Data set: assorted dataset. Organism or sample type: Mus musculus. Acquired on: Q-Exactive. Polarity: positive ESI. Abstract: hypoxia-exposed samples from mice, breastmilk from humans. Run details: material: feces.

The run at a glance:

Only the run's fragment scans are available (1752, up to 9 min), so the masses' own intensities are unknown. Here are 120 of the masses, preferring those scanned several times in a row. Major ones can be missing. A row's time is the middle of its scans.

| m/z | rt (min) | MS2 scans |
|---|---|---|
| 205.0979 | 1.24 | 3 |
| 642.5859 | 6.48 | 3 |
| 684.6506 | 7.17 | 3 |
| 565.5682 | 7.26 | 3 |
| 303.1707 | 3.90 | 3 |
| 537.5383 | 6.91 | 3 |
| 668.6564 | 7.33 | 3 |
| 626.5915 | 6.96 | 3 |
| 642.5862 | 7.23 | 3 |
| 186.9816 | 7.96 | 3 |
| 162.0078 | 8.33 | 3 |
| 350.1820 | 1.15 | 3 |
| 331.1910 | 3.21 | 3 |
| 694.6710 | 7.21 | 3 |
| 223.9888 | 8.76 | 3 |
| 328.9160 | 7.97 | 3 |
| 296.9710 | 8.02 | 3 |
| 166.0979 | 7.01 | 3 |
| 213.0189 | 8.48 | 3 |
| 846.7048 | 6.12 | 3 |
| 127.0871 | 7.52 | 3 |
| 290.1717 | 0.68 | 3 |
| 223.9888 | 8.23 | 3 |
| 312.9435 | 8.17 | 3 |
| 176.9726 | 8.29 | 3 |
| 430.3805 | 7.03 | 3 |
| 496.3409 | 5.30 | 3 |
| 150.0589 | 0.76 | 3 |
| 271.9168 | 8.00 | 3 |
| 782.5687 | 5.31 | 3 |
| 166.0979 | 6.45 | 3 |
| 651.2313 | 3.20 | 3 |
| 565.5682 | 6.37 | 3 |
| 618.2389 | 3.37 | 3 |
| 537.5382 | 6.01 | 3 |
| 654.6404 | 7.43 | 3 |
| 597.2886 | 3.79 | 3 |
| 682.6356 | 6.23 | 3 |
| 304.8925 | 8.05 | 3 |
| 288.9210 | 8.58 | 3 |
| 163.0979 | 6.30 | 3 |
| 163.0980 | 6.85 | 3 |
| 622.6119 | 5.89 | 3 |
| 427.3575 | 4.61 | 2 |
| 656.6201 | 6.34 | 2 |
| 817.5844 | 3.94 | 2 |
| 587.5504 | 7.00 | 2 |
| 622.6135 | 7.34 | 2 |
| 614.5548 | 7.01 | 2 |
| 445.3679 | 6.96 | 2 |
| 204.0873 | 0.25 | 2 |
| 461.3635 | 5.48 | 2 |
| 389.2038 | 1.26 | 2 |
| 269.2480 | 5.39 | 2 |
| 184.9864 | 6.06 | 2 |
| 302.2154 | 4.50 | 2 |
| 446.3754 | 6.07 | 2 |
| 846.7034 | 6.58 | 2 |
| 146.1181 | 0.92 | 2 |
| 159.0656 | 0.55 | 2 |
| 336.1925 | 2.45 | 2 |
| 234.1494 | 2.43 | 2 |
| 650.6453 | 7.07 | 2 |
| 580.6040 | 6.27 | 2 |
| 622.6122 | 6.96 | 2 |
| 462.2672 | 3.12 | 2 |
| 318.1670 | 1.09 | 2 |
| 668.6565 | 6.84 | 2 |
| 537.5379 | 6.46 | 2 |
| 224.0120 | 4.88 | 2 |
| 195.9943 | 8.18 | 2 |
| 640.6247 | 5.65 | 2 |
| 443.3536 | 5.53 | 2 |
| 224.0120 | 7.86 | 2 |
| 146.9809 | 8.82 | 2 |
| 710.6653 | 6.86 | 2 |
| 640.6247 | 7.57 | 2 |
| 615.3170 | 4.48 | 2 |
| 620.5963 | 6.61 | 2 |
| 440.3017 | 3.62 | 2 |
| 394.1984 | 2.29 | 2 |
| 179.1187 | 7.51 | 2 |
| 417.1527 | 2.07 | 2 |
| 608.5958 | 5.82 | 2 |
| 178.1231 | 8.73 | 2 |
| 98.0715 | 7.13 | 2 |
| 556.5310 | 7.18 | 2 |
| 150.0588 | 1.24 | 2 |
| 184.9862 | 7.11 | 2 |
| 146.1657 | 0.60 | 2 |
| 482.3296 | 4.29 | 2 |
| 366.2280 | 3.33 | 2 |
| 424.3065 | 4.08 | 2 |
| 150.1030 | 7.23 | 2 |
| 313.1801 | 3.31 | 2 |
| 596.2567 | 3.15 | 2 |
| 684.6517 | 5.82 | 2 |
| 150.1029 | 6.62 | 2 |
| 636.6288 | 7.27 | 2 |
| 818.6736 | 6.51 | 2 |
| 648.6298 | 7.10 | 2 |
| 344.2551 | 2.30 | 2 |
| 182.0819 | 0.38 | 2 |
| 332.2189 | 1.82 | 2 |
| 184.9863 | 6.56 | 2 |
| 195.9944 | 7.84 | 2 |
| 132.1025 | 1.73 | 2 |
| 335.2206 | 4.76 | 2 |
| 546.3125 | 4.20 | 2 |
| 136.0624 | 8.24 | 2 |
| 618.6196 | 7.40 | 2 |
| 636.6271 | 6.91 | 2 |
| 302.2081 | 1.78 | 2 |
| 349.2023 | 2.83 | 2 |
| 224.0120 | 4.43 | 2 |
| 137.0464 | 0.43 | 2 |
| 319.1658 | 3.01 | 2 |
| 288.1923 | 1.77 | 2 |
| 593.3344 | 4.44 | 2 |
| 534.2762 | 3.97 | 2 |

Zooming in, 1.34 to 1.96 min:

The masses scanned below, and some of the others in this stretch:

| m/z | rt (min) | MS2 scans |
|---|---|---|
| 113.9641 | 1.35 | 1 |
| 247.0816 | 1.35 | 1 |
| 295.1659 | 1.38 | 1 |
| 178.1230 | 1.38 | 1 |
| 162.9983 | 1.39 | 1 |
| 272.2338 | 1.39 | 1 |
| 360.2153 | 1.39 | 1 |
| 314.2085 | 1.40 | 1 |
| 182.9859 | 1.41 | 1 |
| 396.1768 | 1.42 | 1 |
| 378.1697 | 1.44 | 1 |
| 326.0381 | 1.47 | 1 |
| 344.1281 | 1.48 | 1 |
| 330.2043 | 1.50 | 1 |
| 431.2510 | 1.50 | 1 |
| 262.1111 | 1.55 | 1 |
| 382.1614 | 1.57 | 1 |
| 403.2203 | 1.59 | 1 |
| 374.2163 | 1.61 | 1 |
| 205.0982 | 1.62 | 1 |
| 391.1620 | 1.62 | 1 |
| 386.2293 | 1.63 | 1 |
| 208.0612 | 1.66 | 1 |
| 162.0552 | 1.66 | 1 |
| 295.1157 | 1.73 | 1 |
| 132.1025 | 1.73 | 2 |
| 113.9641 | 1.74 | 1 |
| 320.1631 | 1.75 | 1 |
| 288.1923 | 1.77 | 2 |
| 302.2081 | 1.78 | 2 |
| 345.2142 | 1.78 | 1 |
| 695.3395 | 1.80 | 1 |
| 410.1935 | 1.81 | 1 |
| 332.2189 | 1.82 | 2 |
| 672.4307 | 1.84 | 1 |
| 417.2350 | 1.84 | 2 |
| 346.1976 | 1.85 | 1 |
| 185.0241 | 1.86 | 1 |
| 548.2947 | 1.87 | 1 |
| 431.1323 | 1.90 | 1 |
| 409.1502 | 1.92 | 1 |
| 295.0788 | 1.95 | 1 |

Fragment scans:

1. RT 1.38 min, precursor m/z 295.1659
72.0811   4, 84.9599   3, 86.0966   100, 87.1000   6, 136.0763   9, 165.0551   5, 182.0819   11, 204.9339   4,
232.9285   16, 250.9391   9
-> Likely H-Leu-Tyr-OH, CC(C)CC(N)C(=O)NC(Cc1ccc(O)cc1)C(=O)O or a close isomer (C15H22N2O4, [M+H]+).
Chance of each structure for C15H22N2O4 [M+H]+: H-Leu-Tyr-OH, CC(C)CC(N)C(=O)NC(Cc1ccc(O)cc1)C(=O)O, p=21%; Ile-Tyr, CCC(C)C(N)C(=O)NC(Cc1ccc(O)cc1)C(=O)O, p=14%; other, p=65%
Assigned peaks: m/z 182.0819 C9H12NO3+; m/z 165.0551 C9H9O3+; m/z 136.0763 C8H10NO+; m/z 86.0966 C5H12N+

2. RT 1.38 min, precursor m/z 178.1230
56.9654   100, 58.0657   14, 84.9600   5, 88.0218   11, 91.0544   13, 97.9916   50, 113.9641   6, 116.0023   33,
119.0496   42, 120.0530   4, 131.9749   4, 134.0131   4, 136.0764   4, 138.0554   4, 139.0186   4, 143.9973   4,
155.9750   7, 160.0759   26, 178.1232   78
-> Tentative composition C11H16NO+. The call may need more than this one scan. Much of the strong signal is not assigned to this ion.

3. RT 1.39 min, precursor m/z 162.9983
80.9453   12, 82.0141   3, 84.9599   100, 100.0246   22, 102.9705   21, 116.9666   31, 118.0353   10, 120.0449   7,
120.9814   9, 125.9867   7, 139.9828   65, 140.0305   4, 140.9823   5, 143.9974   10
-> Likely inorganic or metal-containing ion.

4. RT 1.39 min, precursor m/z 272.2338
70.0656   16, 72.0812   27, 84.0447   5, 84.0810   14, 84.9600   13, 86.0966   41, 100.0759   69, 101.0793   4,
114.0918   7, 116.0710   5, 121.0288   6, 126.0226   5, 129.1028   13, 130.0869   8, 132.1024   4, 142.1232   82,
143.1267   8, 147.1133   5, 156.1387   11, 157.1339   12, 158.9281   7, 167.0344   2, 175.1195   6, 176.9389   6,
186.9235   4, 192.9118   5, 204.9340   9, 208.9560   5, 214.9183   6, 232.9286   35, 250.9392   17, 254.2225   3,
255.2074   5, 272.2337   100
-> Ion C14H30N3O2+, likely [M+H]+ of C14H29N3O2; structure open.
Assigned peaks: m/z 272.2337 C14H30N3O2+ precursor; m/z 255.2074 C14H27N2O2+ (NH3 lost); m/z 157.1339 C8H17N2O+; m/z 156.1387 C9H18NO+; m/z 147.1133 C6H15N2O2+; m/z 142.1232 C8H16NO+; m/z 132.1024 C6H14NO2+; m/z 130.0869 C6H12NO2+; m/z 129.1028 C6H13N2O+; m/z 121.0288 C7H5O2+; m/z 116.0710 C5H10NO2+; m/z 114.0918 C6H12NO+; m/z 100.0759 C5H10NO+; m/z 86.0966 C5H12N+; m/z 84.0810 C5H10N+; m/z 84.0447 C4H6NO+; m/z 72.0812 C4H10N+; m/z 70.0656 C4H8N+

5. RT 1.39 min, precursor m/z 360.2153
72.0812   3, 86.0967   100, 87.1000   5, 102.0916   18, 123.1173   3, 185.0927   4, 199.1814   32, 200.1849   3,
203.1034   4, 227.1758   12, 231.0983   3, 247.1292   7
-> Ion C16H30N3O6+, likely [M+H]+ of C16H29N3O6; structure open.
Chance of each structure for C16H29N3O6 [M+H]+: Ile-Ile-Asp, CCC(C)C(N)C(=O)NC(C(=O)NC(CC(=O)O)C(=O)O)C(C)CC, p=11%; Ile-Leu-Asp, CCC(C)C(N)C(=O)NC(CC(C)C)C(=O)NC(CC(=O)O)C(=O)O, p=9%; Leu-Ile-Asp, CCC(C)C(NC(=O)C(N)CC(C)C)C(=O)NC(CC(=O)O)C(=O)O, p=8%; Leu-Leu-Asp, CC(C)CC(N)C(=O)NC(CC(C)C)C(=O)NC(CC(=O)O)C(=O)O, p=6%; other, p=66%
Assigned peaks: m/z 247.1292 C10H19N2O5+; m/z 227.1758 C12H23N2O2+; m/z 203.1034 C8H15N2O4+; m/z 199.1814 C11H23N2O+; m/z 102.0916 C5H12NO+; m/z 86.0967 C5H12N+

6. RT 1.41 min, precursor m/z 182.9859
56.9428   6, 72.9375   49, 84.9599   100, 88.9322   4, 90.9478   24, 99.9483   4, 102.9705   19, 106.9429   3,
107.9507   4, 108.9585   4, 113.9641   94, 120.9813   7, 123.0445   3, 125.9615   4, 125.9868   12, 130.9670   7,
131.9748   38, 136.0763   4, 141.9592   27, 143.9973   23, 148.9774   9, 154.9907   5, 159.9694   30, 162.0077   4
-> Likely inorganic or metal-containing ion.

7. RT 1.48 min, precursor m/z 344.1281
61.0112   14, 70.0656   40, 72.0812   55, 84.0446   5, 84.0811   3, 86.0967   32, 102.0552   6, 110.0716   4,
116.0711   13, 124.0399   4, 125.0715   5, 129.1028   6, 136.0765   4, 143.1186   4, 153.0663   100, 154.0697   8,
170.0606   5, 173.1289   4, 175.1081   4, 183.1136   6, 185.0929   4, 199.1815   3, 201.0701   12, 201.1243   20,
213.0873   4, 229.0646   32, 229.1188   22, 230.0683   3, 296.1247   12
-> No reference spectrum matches. Formula candidates: C14H22N3O5S+, score 0.60. Top candidate: [M+H]+ of C14H21N3O5S. Assuming C14H22N3O5S+: assigned ions: 296.1247 C13H18N3O5+, 229.1188 C10H17N2O4+, 229.0646 C9H13N2O3S+, 201.1243 C9H17N2O3+, 201.0701 C8H13N2O2S+, 183.1136 C9H15N2O2+, 153.0663 C7H9N2O2+, 143.1186 C7H15N2O+, 136.0765 C8H10NO+, 129.1028 C6H13N2O+, 125.0715 C6H9N2O+, 124.0399 C6H6NO2+, 116.0711 C5H10NO2+, 110.0716 C5H8N3+, 102.0552 C4H8NO2+, 86.0967 C5H12N+, 84.0446 C4H6NO+, 72.0812 C4H10N+, 70.0656 C4H8N+, 61.0112 C2H5S+. Precursor loses CH4S to 296.1247.

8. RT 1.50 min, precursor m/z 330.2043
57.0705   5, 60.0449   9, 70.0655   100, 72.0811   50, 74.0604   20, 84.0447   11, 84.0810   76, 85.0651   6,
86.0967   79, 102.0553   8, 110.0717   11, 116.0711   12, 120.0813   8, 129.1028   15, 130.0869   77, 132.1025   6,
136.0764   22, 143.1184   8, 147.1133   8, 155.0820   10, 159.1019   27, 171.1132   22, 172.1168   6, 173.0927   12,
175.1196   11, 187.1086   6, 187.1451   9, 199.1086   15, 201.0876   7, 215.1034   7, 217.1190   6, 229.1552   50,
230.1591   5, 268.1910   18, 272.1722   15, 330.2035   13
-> Ion C15H28N3O5+, likely [M+H]+ of C15H27N3O5; structure open.
Assigned peaks: m/z 330.2035 C15H28N3O5+ precursor; m/z 229.1552 C11H21N2O3+; m/z 217.1190 C9H17N2O4+; m/z 215.1034 C9H15N2O4+; m/z 201.0876 C8H13N2O4+; m/z 199.1086 C9H15N2O3+; m/z 187.1451 C9H19N2O2+; m/z 187.1086 C8H15N2O3+; m/z 173.0927 C7H13N2O3+; m/z 171.1132 C8H15N2O2+; m/z 159.1019 C8H15O3+; m/z 155.0820 C7H11N2O2+; m/z 147.1133 C6H15N2O2+; m/z 143.1184 C7H15N2O+; m/z 136.0764 C8H10NO+; m/z 132.1025 C6H14NO2+; m/z 130.0869 C6H12NO2+; m/z 129.1028 C6H13N2O+; m/z 120.0813 C8H10N+; m/z 116.0711 C5H10NO2+; m/z 110.0717 C5H8N3+; m/z 102.0553 C4H8NO2+; m/z 86.0967 C5H12N+; m/z 85.0651 C5H9O+; m/z 84.0810 C5H10N+; m/z 84.0447 C4H6NO+; m/z 74.0604 C3H8NO+; m/z 72.0811 C4H10N+; m/z 70.0655 C4H8N+; m/z 60.0449 C2H6NO+; m/z 57.0705 C4H9+

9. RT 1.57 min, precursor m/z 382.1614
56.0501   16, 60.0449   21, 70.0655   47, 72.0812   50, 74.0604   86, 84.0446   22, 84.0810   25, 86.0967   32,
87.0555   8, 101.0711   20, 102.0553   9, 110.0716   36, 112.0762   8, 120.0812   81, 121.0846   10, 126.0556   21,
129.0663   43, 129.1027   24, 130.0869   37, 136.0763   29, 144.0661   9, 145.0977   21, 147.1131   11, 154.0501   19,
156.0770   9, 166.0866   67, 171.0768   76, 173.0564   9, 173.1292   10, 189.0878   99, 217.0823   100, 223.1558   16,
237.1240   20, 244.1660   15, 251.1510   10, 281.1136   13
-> Ion C17H24N3O7+, likely [M+H]+ of C17H23N3O7; structure open.
Chance of each structure for C17H23N3O7 [M+H]+: Thr-Asp-Phe, CC(O)C(N)C(=O)NC(CC(=O)O)C(=O)NC(Cc1ccccc1)C(=O)O, p=11%; Asp-Thr-Phe, CC(O)C(NC(=O)C(N)CC(=O)O)C(=O)NC(Cc1ccccc1)C(=O)O, p=7%; Glu-Ser-Phe, NC(CCC(=O)O)C(=O)NC(CO)C(=O)NC(Cc1ccccc1)C(=O)O, p=3%; other, p=79%
Assigned peaks: m/z 281.1136 C13H17N2O5+; m/z 237.1240 C12H17N2O3+; m/z 217.0823 C8H13N2O5+; m/z 189.0878 C7H13N2O4+; m/z 173.1292 C8H17N2O2+; m/z 173.0564 C6H9N2O4+; m/z 171.0768 C7H11N2O3+; m/z 166.0866 C9H12NO2+; m/z 156.0770 C6H10N3O2+; m/z 154.0501 C7H8NO3+; m/z 147.1131 C6H15N2O2+; m/z 145.0977 C6H13N2O2+; m/z 144.0661 C6H10NO3+; m/z 136.0763 C8H10NO+; m/z 130.0869 C6H12NO2+; m/z 129.1027 C6H13N2O+; m/z 129.0663 C5H9N2O2+; m/z 126.0556 C6H8NO2+; m/z 120.0812 C8H10N+; m/z 110.0716 C5H8N3+; m/z 102.0553 C4H8NO2+; m/z 101.0711 C4H9N2O+; m/z 87.0555 C3H7N2O+; m/z 86.0967 C5H12N+; m/z 84.0810 C5H10N+; m/z 84.0446 C4H6NO+; m/z 74.0604 C3H8NO+; m/z 72.0812 C4H10N+; m/z 70.0655 C4H8N+; m/z 60.0449 C2H6NO+; m/z 56.0501 C3H6N+

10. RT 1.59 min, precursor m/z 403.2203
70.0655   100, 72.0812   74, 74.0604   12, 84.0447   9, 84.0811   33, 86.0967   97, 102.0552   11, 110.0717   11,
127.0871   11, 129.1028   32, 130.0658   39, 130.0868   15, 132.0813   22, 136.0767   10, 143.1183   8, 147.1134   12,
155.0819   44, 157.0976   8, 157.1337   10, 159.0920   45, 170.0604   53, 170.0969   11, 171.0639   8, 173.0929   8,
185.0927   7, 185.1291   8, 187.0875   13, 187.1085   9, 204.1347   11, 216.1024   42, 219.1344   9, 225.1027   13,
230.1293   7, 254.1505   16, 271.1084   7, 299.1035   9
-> Ion C17H31N4O7+, likely [M+H]+ of C17H30N4O7; structure open. A better scan would help confirm this.
Assigned peaks: m/z 271.1084 C15H15N2O3+; m/z 254.1505 C12H20N3O3+; m/z 225.1027 C14H13N2O+; m/z 219.1344 C9H19N2O4+; m/z 216.1024 C13H14NO2+; m/z 204.1347 C8H18N3O3+; m/z 187.1085 C8H15N2O3+; m/z 187.0875 C11H11N2O+; m/z 185.1291 C9H17N2O2+; m/z 185.0927 C8H13N2O3+; m/z 173.0929 C7H13N2O3+; m/z 170.0969 C12H12N+; m/z 170.0604 C11H8NO+; m/z 159.0920 C10H11N2+; m/z 157.1337 C8H17N2O+; m/z 157.0976 C7H13N2O2+; m/z 155.0819 C7H11N2O2+; m/z 147.1134 C6H15N2O2+; m/z 143.1183 C7H15N2O+; m/z 136.0767 C8H10NO+; m/z 132.0813 C9H10N+; m/z 130.0868 C6H12NO2+; m/z 130.0658 C9H8N+; m/z 129.1028 C6H13N2O+; m/z 127.0871 C6H11N2O+; m/z 110.0717 C5H8N3+; m/z 102.0552 C4H8NO2+; m/z 86.0967 C5H12N+; m/z 84.0811 C5H10N+; m/z 84.0447 C4H6NO+; m/z 74.0604 C3H8NO+; m/z 72.0812 C4H10N+; m/z 70.0655 C4H8N+

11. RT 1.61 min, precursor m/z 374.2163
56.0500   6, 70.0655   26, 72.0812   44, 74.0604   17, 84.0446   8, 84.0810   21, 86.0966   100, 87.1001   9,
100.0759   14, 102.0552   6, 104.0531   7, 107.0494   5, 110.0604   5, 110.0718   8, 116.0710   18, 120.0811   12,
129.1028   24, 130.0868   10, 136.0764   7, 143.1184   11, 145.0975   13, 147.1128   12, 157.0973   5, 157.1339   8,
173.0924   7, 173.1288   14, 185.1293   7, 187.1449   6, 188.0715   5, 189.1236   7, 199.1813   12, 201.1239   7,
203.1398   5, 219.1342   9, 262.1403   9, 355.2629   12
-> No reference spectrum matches. Formula: undetermined. By mass alone: 173.1288 C8H17N2O2+, 173.0924 C7H13N2O3+, 157.1339 C8H17N2O+, 157.0973 C7H13N2O2+, 147.1128 C6H15N2O2+, 145.0975 C6H13N2O2+, 143.1184 C7H15N2O+, 136.0764 C8H10NO+, 130.0868 C6H12NO2+, 129.1028 C6H13N2O+, 120.0811 C8H10N+, 116.0710 C5H10NO2+, 110.0718 C5H8N3+, 102.0552 C4H8NO2+, 100.0759 C5H10NO+, 86.0966 C5H12N+, 84.0810 C5H10N+, 84.0446 C4H6NO+, 74.0604 C3H8NO+, 72.0812 C4H10N+, 70.0655 C4H8N+, 56.0500 C3H6N+. Commonly read as 86.0966 (leucine or isoleucine immonium), 84.0810 (lysine or pipecolate immonium), 70.0655 (proline immonium), though other structures fit.

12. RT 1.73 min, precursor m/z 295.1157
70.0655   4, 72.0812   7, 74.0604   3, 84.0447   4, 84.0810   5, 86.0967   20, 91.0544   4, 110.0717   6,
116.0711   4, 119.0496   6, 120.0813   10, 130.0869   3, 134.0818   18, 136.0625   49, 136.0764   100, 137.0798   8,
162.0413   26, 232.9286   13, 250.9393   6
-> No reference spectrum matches. Formula candidates: C11H15N6O4+, score 0.47. By mass alone: 162.0413 C6H4N5O+, 136.0764 C8H10NO+, 136.0625 C5H6N5+, 134.0818 C5H12NO3+, 120.0813 C8H10N+, 110.0717 C5H8N3+, 86.0967 C5H12N+, 84.0810 C5H10N+, 72.0812 C4H10N+. Commonly read as 136.0764 (tyrosine immonium), 136.0625 (protonated adenine), 86.0967 (leucine or isoleucine immonium), though other structures fit.

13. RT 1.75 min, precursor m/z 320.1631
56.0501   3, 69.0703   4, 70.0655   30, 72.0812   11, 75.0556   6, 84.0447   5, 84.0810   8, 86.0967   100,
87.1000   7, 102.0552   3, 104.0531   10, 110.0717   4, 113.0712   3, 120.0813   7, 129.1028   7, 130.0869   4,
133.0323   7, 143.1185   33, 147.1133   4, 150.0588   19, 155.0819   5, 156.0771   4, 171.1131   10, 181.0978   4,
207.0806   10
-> Tentative composition C16H22N3O4+.
Chance of each structure for C16H21N3O4 [M+H]+: Pro-Gly-Phe, O=C(CNC(=O)C1CCCN1)NC(Cc1ccccc1)C(=O)O, p=13%; Phe-Pro-Gly, NC(Cc1ccccc1)C(=O)N1CCCC1C(=O)NCC(=O)O, p=8%; Gly-Pro-Phe, NCC(=O)N1CCCC1C(=O)NC(Cc1ccccc1)C(=O)O, p=6%; other, p=73%
Assigned peaks: m/z 207.0806 C15H11O+; m/z 171.1131 C8H15N2O2+; m/z 155.0819 C7H11N2O2+; m/z 147.1133 C6H15N2O2+; m/z 143.1185 C7H15N2O+; m/z 130.0869 C6H12NO2+; m/z 129.1028 C6H13N2O+; m/z 120.0813 C8H10N+; m/z 86.0967 C5H12N+; m/z 84.0810 C5H10N+; m/z 84.0447 C4H6NO+; m/z 75.0556 C2H7N2O+; m/z 72.0812 C4H10N+; m/z 70.0655 C4H8N+

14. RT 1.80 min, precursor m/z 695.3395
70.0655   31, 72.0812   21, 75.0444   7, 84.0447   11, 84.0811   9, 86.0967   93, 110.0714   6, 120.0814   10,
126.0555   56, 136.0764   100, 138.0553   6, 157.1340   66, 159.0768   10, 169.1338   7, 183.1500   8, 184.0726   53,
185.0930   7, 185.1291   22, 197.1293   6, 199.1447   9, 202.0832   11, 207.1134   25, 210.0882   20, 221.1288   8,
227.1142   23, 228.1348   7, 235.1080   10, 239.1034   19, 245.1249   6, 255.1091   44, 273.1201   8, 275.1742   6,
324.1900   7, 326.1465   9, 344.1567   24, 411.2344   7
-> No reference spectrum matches. Formula: undetermined. By mass alone: 169.1338 C9H17N2O+, 159.0768 C6H11N2O3+, 157.1340 C8H17N2O+, 138.0553 C7H8NO2+, 136.0764 C8H10NO+, 126.0555 C6H8NO2+, 120.0814 C8H10N+, 110.0714 C5H8N3+, 86.0967 C5H12N+, 84.0811 C5H10N+, 84.0447 C4H6NO+, 75.0444 C3H7O2+, 72.0812 C4H10N+, 70.0655 C4H8N+. Commonly read as 136.0764 (tyrosine immonium), 70.0655 (proline immonium), though other structures fit.

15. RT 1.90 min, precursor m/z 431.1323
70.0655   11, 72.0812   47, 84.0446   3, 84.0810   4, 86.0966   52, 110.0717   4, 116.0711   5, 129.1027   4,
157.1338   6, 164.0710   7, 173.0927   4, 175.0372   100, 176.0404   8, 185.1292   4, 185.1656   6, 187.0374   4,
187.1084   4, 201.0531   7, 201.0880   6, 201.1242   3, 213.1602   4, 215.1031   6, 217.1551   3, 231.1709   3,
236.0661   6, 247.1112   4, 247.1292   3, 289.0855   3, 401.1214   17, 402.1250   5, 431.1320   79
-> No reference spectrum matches. Formula: undetermined. Precursor loses CH2O to 401.1214. By mass alone: 157.1338 C8H17N2O+, 86.0966 C5H12N+, 72.0812 C4H10N+, 70.0655 C4H8N+. Commonly read as 86.0966 (leucine or isoleucine immonium), though other structures fit.

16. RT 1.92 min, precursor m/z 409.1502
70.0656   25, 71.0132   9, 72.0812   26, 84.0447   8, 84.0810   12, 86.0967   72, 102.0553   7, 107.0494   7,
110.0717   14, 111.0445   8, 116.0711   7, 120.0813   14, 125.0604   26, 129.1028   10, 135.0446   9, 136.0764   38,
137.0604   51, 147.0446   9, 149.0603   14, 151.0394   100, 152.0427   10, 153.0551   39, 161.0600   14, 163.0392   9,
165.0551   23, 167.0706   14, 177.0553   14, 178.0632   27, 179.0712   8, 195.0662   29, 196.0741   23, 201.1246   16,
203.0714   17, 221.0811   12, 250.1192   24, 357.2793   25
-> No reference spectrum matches. Formula: undetermined. By mass alone: 153.0551 C8H9O3+, 137.0604 C8H9O2+, 136.0764 C8H10NO+, 129.1028 C6H13N2O+, 125.0604 C7H9O2+, 120.0813 C8H10N+, 116.0711 C5H10NO2+, 111.0445 C6H7O2+, 110.0717 C5H8N3+, 107.0494 C7H7O+, 102.0553 C4H8NO2+, 86.0967 C5H12N+, 84.0810 C5H10N+, 84.0447 C4H6NO+, 72.0812 C4H10N+, 71.0132 C3H3O2+, 70.0656 C4H8N+. Commonly read as 136.0764 (tyrosine immonium), 86.0967 (leucine or isoleucine immonium), 70.0656 (proline immonium), though other structures fit.

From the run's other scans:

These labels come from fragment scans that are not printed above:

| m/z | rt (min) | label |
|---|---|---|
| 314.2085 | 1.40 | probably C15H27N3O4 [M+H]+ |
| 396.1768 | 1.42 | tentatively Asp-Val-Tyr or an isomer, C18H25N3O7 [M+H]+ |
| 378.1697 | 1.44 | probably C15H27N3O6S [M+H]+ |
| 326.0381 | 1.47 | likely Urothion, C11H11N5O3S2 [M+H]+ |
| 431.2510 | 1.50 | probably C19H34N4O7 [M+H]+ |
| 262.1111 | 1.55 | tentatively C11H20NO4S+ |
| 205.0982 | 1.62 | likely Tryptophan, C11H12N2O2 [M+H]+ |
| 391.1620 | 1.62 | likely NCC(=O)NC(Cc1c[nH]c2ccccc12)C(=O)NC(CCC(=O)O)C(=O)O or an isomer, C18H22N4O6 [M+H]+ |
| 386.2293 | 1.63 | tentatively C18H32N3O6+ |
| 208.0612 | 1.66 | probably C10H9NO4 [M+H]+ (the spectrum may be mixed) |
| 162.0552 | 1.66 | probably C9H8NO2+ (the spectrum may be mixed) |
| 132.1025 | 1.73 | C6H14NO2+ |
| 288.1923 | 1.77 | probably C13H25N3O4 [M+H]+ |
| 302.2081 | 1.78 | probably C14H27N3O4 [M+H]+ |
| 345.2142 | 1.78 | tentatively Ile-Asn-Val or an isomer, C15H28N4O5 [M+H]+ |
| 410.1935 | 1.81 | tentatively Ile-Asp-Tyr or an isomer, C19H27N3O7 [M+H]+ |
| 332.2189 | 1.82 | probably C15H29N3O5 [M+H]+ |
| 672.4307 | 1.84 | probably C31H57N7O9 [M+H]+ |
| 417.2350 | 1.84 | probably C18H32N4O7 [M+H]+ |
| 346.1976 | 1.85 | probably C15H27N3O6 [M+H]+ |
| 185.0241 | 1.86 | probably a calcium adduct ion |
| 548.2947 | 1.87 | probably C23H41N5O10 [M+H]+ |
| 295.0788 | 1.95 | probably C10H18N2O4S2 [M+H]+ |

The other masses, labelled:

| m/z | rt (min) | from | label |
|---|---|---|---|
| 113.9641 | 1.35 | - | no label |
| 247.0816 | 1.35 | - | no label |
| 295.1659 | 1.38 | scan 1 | likely H-Leu-Tyr-OH or an isomer, C15H22N2O4 [M+H]+ |
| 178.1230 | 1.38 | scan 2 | tentatively C11H16NO+ (the spectrum may be mixed) |
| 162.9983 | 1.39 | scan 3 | probably an inorganic or metal-containing ion |
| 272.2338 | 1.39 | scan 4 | probably C14H29N3O2 [M+H]+ |
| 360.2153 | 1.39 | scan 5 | probably C16H29N3O6 [M+H]+ |
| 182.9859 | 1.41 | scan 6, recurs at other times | probably an inorganic or metal-containing ion (perhaps background, or a peak's tail) |
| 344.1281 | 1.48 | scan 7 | no label |
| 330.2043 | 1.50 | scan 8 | probably C15H27N3O5 [M+H]+ |
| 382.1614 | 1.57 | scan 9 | probably C17H23N3O7 [M+H]+ |
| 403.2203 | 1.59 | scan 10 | probably C17H30N4O7 [M+H]+ |
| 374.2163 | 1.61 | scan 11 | no label |
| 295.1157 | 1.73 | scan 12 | no label |
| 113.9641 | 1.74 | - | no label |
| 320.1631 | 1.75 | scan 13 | tentatively C16H22N3O4+ |
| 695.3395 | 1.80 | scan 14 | no label |
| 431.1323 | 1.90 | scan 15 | no label |
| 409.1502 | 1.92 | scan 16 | no label |